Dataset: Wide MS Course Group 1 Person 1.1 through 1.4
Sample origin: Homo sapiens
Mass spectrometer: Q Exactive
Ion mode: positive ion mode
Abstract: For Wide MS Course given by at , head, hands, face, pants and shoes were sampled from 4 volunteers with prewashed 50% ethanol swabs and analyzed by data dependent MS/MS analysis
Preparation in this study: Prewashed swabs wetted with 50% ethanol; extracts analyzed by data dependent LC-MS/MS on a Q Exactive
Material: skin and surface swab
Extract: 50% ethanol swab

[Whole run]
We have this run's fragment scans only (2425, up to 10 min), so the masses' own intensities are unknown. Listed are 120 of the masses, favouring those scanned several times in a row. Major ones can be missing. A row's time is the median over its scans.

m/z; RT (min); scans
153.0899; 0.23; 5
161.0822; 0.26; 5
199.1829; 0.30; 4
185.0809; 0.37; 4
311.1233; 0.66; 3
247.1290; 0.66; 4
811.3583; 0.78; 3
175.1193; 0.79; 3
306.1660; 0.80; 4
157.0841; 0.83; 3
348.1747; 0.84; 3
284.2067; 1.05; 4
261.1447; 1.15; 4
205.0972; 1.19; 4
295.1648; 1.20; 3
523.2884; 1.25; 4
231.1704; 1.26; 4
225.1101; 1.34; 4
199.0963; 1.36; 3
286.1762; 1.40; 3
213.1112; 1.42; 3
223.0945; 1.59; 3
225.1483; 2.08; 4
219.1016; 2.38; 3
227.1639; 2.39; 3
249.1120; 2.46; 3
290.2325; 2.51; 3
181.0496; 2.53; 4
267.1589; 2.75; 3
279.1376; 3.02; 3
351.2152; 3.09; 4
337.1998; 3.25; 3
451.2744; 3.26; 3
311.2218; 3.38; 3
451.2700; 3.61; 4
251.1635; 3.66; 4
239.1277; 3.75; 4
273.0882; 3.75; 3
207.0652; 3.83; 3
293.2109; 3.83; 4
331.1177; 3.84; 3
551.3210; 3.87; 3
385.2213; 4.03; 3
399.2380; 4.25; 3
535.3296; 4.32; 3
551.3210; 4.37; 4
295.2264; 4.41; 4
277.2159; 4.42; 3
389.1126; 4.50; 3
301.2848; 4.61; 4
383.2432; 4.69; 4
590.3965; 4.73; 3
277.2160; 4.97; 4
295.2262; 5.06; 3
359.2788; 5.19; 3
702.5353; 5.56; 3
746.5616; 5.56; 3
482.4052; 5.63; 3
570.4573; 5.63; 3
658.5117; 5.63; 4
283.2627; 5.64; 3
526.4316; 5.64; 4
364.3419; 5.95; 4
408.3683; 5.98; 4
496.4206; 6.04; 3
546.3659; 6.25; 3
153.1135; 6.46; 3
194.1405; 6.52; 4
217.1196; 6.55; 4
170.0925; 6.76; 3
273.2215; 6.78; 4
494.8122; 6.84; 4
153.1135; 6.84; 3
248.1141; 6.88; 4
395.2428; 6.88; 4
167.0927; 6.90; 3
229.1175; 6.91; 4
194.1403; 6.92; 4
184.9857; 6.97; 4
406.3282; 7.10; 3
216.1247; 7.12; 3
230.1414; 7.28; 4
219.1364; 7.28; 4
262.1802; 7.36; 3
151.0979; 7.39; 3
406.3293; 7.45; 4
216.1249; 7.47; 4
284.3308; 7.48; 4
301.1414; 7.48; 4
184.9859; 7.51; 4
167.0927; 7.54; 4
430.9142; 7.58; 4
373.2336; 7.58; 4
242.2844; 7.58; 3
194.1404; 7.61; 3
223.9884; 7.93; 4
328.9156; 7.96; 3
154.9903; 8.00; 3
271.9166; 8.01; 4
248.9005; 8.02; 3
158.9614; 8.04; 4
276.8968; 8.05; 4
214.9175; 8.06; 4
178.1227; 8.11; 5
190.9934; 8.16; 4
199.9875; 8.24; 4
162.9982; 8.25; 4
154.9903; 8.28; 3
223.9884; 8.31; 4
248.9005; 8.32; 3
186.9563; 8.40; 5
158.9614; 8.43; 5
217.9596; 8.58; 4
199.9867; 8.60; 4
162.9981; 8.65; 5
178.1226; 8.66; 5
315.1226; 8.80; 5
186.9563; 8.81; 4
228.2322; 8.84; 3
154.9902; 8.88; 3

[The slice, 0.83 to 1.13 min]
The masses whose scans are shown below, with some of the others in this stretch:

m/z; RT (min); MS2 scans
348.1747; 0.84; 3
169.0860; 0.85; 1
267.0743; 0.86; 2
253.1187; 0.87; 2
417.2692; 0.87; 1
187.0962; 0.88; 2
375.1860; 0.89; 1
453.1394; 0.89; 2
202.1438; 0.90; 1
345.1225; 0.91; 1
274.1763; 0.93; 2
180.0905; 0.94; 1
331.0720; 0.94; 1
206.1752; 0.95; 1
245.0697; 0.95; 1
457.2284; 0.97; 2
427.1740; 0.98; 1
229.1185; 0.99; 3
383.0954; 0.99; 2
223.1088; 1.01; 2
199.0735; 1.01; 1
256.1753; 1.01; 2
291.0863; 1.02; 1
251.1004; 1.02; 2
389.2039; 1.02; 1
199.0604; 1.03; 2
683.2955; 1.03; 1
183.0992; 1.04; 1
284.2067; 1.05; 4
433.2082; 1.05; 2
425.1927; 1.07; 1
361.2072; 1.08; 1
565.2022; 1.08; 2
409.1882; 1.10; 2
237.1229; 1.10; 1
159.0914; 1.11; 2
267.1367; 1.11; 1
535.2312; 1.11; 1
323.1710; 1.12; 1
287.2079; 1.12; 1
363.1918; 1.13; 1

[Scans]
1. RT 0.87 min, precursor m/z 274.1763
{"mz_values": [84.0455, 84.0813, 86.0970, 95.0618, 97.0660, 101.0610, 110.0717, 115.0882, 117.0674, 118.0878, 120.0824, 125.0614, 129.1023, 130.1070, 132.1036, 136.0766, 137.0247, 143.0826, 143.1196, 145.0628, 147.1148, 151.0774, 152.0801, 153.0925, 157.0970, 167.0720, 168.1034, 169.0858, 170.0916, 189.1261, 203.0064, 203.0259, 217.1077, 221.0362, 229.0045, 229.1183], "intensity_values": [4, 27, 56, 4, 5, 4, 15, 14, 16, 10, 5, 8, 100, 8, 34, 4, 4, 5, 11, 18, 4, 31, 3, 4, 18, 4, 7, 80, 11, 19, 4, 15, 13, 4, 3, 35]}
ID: Ion C12H24N3O4+, likely [M+H]+ of C12H23N3O4; structure open. This scan alone may not settle the call.
Fragment ions:
- 229.1183 C10H17N2O4+
- 189.1261 C11H15N3+•
- 169.0858 C9H13O3+
- 157.0970 C7H13N2O2+
- 145.0628 C8H7N3+•
- 143.0826 C6H11N2O2+
- 129.1023 C6H13N2O+
- 110.0717 C5H8N3+
- 86.0970 C5H12N+
- 84.0813 C5H10N+

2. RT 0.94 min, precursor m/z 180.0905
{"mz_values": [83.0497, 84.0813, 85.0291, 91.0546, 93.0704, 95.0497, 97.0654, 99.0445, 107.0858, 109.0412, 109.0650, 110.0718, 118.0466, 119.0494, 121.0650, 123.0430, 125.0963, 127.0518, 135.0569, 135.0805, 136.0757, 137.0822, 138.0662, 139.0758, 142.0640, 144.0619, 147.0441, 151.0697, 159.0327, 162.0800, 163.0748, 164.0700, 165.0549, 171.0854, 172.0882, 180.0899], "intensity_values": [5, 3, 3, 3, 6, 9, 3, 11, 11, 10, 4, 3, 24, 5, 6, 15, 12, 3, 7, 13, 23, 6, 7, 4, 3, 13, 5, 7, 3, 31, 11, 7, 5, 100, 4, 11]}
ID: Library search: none. Formula: undetermined. Precursor loses H2O to 162.0800. By mass alone: 136.0757 C8H10NO+, 135.0805 C9H11O+, 121.0650 C8H9O+, 107.0858 C8H11+. Often a marker: 136.0757 (tyrosine immonium); isomers are possible.

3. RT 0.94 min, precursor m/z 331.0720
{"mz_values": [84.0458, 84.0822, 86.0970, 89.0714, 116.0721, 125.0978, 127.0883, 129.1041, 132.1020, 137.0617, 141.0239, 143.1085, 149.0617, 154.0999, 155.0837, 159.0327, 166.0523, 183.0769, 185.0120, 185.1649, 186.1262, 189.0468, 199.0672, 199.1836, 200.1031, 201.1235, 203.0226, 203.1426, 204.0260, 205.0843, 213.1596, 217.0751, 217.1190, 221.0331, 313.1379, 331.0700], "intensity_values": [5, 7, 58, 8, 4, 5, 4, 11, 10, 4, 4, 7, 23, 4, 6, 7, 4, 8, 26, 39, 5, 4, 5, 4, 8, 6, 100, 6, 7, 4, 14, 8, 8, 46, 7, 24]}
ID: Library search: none. Formula: undetermined. By mass alone: 89.0714 C3H9N2O+, 86.0970 C5H12N+. Often a marker: 86.0970 (leucine or isoleucine immonium); isomers are possible.

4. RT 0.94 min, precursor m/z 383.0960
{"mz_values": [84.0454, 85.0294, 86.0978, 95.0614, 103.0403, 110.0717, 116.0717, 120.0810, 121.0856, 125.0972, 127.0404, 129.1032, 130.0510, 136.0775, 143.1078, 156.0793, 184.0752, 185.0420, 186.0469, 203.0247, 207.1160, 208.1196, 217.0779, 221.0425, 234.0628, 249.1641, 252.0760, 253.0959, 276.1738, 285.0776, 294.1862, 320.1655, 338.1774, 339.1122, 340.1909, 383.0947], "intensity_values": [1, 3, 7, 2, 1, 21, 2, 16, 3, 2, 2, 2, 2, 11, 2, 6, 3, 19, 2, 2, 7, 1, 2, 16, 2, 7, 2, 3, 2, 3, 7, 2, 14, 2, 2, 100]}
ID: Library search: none. Formula: undetermined. Precursor loses C6H10O5 to 221.0425. By mass alone: 120.0810 C8H10N+. Often a marker: 120.0810 (phenylalanine immonium); isomers are possible.

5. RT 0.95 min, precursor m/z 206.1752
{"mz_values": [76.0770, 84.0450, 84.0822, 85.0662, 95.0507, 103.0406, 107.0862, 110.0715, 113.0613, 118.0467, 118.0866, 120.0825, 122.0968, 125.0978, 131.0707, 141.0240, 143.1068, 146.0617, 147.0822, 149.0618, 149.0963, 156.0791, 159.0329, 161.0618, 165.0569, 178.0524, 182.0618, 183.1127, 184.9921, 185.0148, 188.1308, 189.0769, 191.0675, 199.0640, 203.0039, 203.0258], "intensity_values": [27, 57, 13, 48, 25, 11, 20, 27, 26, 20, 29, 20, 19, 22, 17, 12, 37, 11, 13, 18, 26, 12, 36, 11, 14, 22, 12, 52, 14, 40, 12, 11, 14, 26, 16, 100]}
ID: Best ion formula, uncertain: C10H24NO3+. This scan alone may not settle the call. Some main peaks are unassigned, so the spectrum may be mixed.

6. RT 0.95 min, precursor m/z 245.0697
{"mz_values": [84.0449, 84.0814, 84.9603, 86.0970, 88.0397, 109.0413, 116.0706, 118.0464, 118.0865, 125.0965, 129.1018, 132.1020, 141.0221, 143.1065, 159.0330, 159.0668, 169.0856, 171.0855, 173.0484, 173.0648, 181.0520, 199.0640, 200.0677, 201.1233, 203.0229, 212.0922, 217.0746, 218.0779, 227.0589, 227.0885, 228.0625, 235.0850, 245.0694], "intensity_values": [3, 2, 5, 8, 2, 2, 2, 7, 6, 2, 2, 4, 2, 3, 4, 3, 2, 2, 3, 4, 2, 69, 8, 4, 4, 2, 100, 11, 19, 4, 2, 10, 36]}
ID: Reads as metal adduct ion.

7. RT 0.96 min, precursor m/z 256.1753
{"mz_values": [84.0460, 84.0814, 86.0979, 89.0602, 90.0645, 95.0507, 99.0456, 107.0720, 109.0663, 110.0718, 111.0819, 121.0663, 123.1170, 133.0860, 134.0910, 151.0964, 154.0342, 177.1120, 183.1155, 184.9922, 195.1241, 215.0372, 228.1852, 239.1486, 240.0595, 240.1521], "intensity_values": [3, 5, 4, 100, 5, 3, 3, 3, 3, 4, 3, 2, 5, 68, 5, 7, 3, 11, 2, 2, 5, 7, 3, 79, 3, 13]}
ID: [M+NH4]+ of C10H22O6, probably pentaethylene glycol, OCCOCCOCCOCCOCCO. Class: Organooxygen compounds.
Fragment ions:
- 239.1486 C10H23O6+
- 177.1120 C8H17O4+ (piece *CCOCCOCCOCCO)
- 151.0964 C6H15O4+ (piece *OCCOCCOCCO)
- 133.0860 C6H13O3+ (piece *CCOCCOCCO)
- 123.1170 C9H15+
- 89.0602 C4H9O2+ (piece *CCOCCO)
Candidates for C10H22O6 [M+NH4]+, with the chance of each:
- pentaethylene glycol, OCCOCCOCCOCCOCCO: 0.88
- something else: 0.12

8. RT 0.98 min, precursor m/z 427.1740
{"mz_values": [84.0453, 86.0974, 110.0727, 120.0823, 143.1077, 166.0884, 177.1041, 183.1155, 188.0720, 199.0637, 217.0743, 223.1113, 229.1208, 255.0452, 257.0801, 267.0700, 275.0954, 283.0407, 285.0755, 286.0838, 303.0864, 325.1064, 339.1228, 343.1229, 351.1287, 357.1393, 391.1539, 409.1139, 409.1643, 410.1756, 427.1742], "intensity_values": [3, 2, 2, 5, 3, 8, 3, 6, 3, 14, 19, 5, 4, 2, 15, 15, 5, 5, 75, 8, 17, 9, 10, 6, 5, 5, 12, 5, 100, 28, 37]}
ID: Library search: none. Formula: undetermined. Precursor loses H2O to 409.1643, 2 H2O to 391.1539.

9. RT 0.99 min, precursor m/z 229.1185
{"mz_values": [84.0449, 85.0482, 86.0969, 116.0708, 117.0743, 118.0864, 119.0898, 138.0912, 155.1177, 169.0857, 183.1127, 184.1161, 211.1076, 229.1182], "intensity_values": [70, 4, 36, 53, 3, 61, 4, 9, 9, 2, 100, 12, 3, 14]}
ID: Tentative: Pyroglutamylvaline (C10H16N2O4, [M+H]+), CC(C)C(NC(=O)C1CCC(=O)N1)C(=O)O, or a close isomer. Class: Carboxylic acids and derivatives.
Fragment ions:
- 229.1182 C10H17N2O4+ precursor
- 211.1076 C10H15N2O3+
- 183.1127 C9H15N2O2+
- 155.1177 C8H15N2O+
- 138.0912 C8H12NO+
- 118.0864 C5H12NO2+
- 116.0708 C5H10NO2+
- 86.0969 C5H12N+
- 84.0449 C4H6NO+

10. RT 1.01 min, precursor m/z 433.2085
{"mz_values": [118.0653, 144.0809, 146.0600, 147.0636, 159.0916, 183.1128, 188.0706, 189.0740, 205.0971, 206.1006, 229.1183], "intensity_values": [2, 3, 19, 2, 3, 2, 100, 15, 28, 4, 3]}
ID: Ion C21H29N4O6+, likely [M+H]+ of C21H28N4O6; structure open.
Fragment ions:
- 205.0971 C11H13N2O2+
- 188.0706 C11H10NO2+
- 146.0600 C9H8NO+

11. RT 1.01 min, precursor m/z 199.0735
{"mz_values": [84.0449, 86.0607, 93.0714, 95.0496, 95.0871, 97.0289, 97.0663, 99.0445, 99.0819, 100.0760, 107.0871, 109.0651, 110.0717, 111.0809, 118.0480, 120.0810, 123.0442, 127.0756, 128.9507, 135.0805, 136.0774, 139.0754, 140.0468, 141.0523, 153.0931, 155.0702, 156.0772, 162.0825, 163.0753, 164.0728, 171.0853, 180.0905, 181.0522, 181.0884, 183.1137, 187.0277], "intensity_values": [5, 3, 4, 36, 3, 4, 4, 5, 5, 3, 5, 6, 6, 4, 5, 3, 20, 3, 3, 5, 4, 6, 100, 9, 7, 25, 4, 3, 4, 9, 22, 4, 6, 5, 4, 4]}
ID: Best ion formula, uncertain: C11H12NaO2+. Another ion of the same compound would help confirm this. Some main peaks are unassigned, so the spectrum may be mixed.

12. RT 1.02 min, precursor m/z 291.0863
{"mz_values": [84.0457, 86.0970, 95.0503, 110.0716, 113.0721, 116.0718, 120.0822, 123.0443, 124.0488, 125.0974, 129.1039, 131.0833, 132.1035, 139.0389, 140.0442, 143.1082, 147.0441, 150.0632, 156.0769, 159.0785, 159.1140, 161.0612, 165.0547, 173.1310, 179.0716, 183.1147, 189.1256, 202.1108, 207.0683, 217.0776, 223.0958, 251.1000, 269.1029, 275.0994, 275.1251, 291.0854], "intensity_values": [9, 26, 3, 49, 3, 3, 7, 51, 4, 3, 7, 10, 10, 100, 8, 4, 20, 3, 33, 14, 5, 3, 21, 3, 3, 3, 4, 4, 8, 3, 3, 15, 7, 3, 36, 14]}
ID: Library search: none. Formula: undetermined. By mass alone: 156.0769 C6H10N3O2+, 139.0389 C7H7O3+, 123.0443 C7H7O2+, 86.0970 C5H12N+. Often a marker: 86.0970 (leucine or isoleucine immonium); isomers are possible.

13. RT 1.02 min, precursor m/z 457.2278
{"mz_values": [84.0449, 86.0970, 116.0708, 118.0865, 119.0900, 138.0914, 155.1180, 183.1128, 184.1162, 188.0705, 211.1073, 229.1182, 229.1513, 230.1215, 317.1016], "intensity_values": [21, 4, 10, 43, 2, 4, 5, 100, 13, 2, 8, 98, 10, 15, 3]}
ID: Appears at about the same time as scan 9, and the two masses fit one molecule, C10H16N2O4, as [M+H]+ there and [2M+H]+ here. So this ion is probably C20H33N4O8+.
Fragment ions:
- 229.1182 C10H17N2O4+
- 211.1073 C10H15N2O3+
- 183.1128 C9H15N2O2+
- 155.1180 C8H15N2O+
- 138.0914 C8H12NO+
- 118.0865 C5H12NO2+
- 116.0708 C5H10NO2+
- 86.0970 C5H12N+
- 84.0449 C4H6NO+

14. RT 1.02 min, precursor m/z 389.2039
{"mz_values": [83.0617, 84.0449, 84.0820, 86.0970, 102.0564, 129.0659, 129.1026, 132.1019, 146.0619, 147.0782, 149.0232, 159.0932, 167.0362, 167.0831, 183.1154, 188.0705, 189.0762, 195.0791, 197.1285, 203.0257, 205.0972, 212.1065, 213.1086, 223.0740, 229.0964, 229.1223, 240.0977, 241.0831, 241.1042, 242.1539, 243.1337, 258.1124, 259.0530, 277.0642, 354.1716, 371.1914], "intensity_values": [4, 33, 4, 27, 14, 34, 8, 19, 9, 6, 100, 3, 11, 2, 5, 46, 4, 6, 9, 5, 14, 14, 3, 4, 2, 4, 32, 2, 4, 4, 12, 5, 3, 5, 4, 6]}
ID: Ion C16H29N4O7+, likely [M+H]+ of C16H28N4O7; structure open.
Fragment ions:
- 371.1914 C16H27N4O6+
- 258.1124 C15H16NO3+
- 243.1337 C11H19N2O4+
- 241.1042 C7H17N2O7+
- 240.0977 C10H14N3O4+
- 212.1065 C14H14NO+
- 205.0972 C11H13N2O2+
- 197.1285 C10H17N2O2+
- 188.0705 C11H10NO2+
- 149.0232 C8H5O3+
- 132.1019 C6H14NO2+
- 129.1026 C6H13N2O+
- 129.0659 C5H9N2O2+
- 86.0970 C5H12N+
- 84.0449 C4H6NO+
Candidates for C16H28N4O7 [M+H]+, with the chance of each:
- Glu-Gln-Leu, CC(C)CC(NC(=O)C(CCC(N)=O)NC(=O)C(N)CCC(=O)O)C(=O)O: 0.17
- Gln-Glu-Leu, CC(C)CC(NC(=O)C(CCC(=O)O)NC(=O)C(N)CCC(N)=O)C(=O)O: 0.06
- Glu-Gln-Ile, CCC(C)C(NC(=O)C(CCC(N)=O)NC(=O)C(N)CCC(=O)O)C(=O)O: 0.04
- something else: 0.73

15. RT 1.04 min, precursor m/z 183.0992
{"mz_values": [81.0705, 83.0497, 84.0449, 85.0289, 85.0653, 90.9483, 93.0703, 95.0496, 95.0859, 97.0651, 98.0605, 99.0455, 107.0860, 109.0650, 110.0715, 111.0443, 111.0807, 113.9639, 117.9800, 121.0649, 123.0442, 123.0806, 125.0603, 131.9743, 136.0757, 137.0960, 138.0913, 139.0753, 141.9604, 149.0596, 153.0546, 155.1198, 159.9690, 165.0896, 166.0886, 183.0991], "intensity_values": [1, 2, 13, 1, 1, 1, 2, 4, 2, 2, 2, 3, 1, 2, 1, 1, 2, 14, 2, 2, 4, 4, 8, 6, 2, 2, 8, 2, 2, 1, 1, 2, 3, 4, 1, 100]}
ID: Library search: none. Formula: undetermined. Precursor loses H2O to 165.0896. By mass alone: 138.0913 C8H12NO+, 136.0757 C8H10NO+, 125.0603 C7H9O2+, 123.0442 C7H7O2+, 111.0807 C7H11O+, 111.0443 C6H7O2+, 110.0715 C5H8N3+, 109.0650 C7H9O+, 85.0653 C5H9O+.

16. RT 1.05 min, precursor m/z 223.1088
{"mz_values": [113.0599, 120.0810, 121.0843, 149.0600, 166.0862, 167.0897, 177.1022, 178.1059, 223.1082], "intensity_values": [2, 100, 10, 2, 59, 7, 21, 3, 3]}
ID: [M+H]+, C11H14N2O3, N(C(=O)CN)C(Cc1ccccc1)C(=O)O, Glycyl-L-phenylalanine [level 2]. (Carboxylic acids and derivatives).
Fragment ions:
- 223.1082 C11H15N2O3+ precursor
- 177.1022 C10H13N2O+
- 166.0862 C9H12NO2+ (piece *NC(Cc1ccccc1)C(=O)O)
- 149.0600 C9H9O2+ (piece *C(Cc1ccccc1)C(=O)O)
- 120.0810 C8H10N+ phenylalanine immonium

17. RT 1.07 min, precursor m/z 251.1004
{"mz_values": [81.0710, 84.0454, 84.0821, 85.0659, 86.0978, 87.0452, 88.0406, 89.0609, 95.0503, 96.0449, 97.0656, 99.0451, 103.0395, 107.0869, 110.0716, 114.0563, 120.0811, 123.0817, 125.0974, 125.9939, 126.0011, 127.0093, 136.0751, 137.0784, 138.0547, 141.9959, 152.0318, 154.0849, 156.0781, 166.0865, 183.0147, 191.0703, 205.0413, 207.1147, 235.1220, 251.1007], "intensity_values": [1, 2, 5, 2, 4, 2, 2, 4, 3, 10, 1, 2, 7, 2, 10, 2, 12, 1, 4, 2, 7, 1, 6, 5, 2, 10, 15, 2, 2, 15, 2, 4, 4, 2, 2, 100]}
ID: Elutes with scan 9, and together they fit one molecule, C10H16N2O4, as [M+H]+ there and [M+Na]+ here. Tentatively Pyroglutamylvaline, CC(C)C(NC(=O)C1CCC(=O)N1)C(=O)O or a related isomer (C10H16N2O4, [M+Na]+). Class: Carboxylic acids and derivatives. Another ion of the same compound would help confirm this.
Fragment ions:
- 251.1007 C10H16N2NaO4+ precursor
- 166.0865 C9H12NO2+
- 156.0781 C9H11NNa+
- 154.0849 C6H13NNaO2+
- 152.0318 C5H7NNaO3+
- 138.0547 C7H8NO2+
- 136.0751 C8H10NO+
- 120.0811 C8H10N+
- 103.0395 C4H7O3+
- 99.0451 C5H7O2+
- 97.0656 C6H9O+
- 96.0449 C5H6NO+
- 84.0454 C4H6NO+

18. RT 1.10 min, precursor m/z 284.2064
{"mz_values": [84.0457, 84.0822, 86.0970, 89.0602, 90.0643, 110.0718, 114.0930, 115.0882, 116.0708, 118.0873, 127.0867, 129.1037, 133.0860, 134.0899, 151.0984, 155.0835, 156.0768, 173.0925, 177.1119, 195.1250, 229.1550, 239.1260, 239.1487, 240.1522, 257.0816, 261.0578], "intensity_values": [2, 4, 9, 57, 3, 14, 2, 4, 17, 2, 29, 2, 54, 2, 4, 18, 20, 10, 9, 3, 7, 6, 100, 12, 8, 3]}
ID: Ion C12H30NO6+, likely [M+NH4]+ of C12H26O6; structure open. Class: Organooxygen compounds. This scan alone may not settle the call.
Fragment ions:
- 239.1487 C10H23O6+
- 133.0860 C6H13O3+
- 89.0602 C4H9O2+
Candidates for C12H26O6 [M+NH4]+, with the chance of each:
- 3,6,9,12,15-Pentaoxaheptadecan-1-ol, CCOCCOCCOCCOCCOCCO: 0.49
- something else: 0.51

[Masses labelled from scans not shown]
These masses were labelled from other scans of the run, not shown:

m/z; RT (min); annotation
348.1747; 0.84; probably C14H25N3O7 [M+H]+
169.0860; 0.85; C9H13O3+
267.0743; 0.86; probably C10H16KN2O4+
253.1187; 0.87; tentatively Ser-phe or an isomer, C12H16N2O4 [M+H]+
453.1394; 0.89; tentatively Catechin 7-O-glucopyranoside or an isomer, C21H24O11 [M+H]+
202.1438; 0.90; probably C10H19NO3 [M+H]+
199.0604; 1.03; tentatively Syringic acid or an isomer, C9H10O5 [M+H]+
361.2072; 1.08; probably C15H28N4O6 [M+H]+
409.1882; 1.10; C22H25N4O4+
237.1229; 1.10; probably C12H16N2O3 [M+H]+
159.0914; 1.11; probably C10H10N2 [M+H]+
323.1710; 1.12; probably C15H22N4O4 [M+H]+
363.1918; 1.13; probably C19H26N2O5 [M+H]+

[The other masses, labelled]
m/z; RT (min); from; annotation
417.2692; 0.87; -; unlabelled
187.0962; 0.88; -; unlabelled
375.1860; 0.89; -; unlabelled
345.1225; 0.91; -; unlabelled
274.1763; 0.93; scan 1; probably C12H23N3O4 [M+H]+
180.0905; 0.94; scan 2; unlabelled
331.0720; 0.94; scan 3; unlabelled
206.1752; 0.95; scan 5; tentatively C10H24NO3+ (the spectrum may be mixed)
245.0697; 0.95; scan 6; probably a metal adduct ion
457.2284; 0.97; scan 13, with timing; probably [2M+H]+ of the molecule that gives 229.1185 (tentatively Pyroglutamylvaline or an isomer)
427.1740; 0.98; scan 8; unlabelled
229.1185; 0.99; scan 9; tentatively Pyroglutamylvaline or an isomer, C10H16N2O4 [M+H]+
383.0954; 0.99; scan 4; unlabelled
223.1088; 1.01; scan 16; putatively Glycyl-L-phenylalanine, C11H14N2O3 [M+H]+
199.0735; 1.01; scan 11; tentatively C11H12NaO2+ (the spectrum may be mixed)
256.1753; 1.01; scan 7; likely pentaethylene glycol, C10H22O6 [M+NH4]+, usually a lab contaminant
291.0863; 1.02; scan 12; unlabelled
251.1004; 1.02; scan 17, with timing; probably [M+Na]+ of the molecule that gives 229.1185 (tentatively Pyroglutamylvaline or an isomer)
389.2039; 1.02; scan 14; probably C16H28N4O7 [M+H]+
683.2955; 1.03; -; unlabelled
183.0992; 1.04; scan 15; unlabelled
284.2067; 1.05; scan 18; probably C12H26O6 [M+NH4]+
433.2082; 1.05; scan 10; probably C21H28N4O6 [M+H]+
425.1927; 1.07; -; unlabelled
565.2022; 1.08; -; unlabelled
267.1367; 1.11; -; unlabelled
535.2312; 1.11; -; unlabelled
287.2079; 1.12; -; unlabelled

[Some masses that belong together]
- At 0.99 min, 3 masses probably come from one molecule, tentatively Pyroglutamylvaline or an isomer (C10H16N2O4): 229.1185 [M+H]+, 251.1004 [M+Na]+ and 457.2284 [2M+H]+.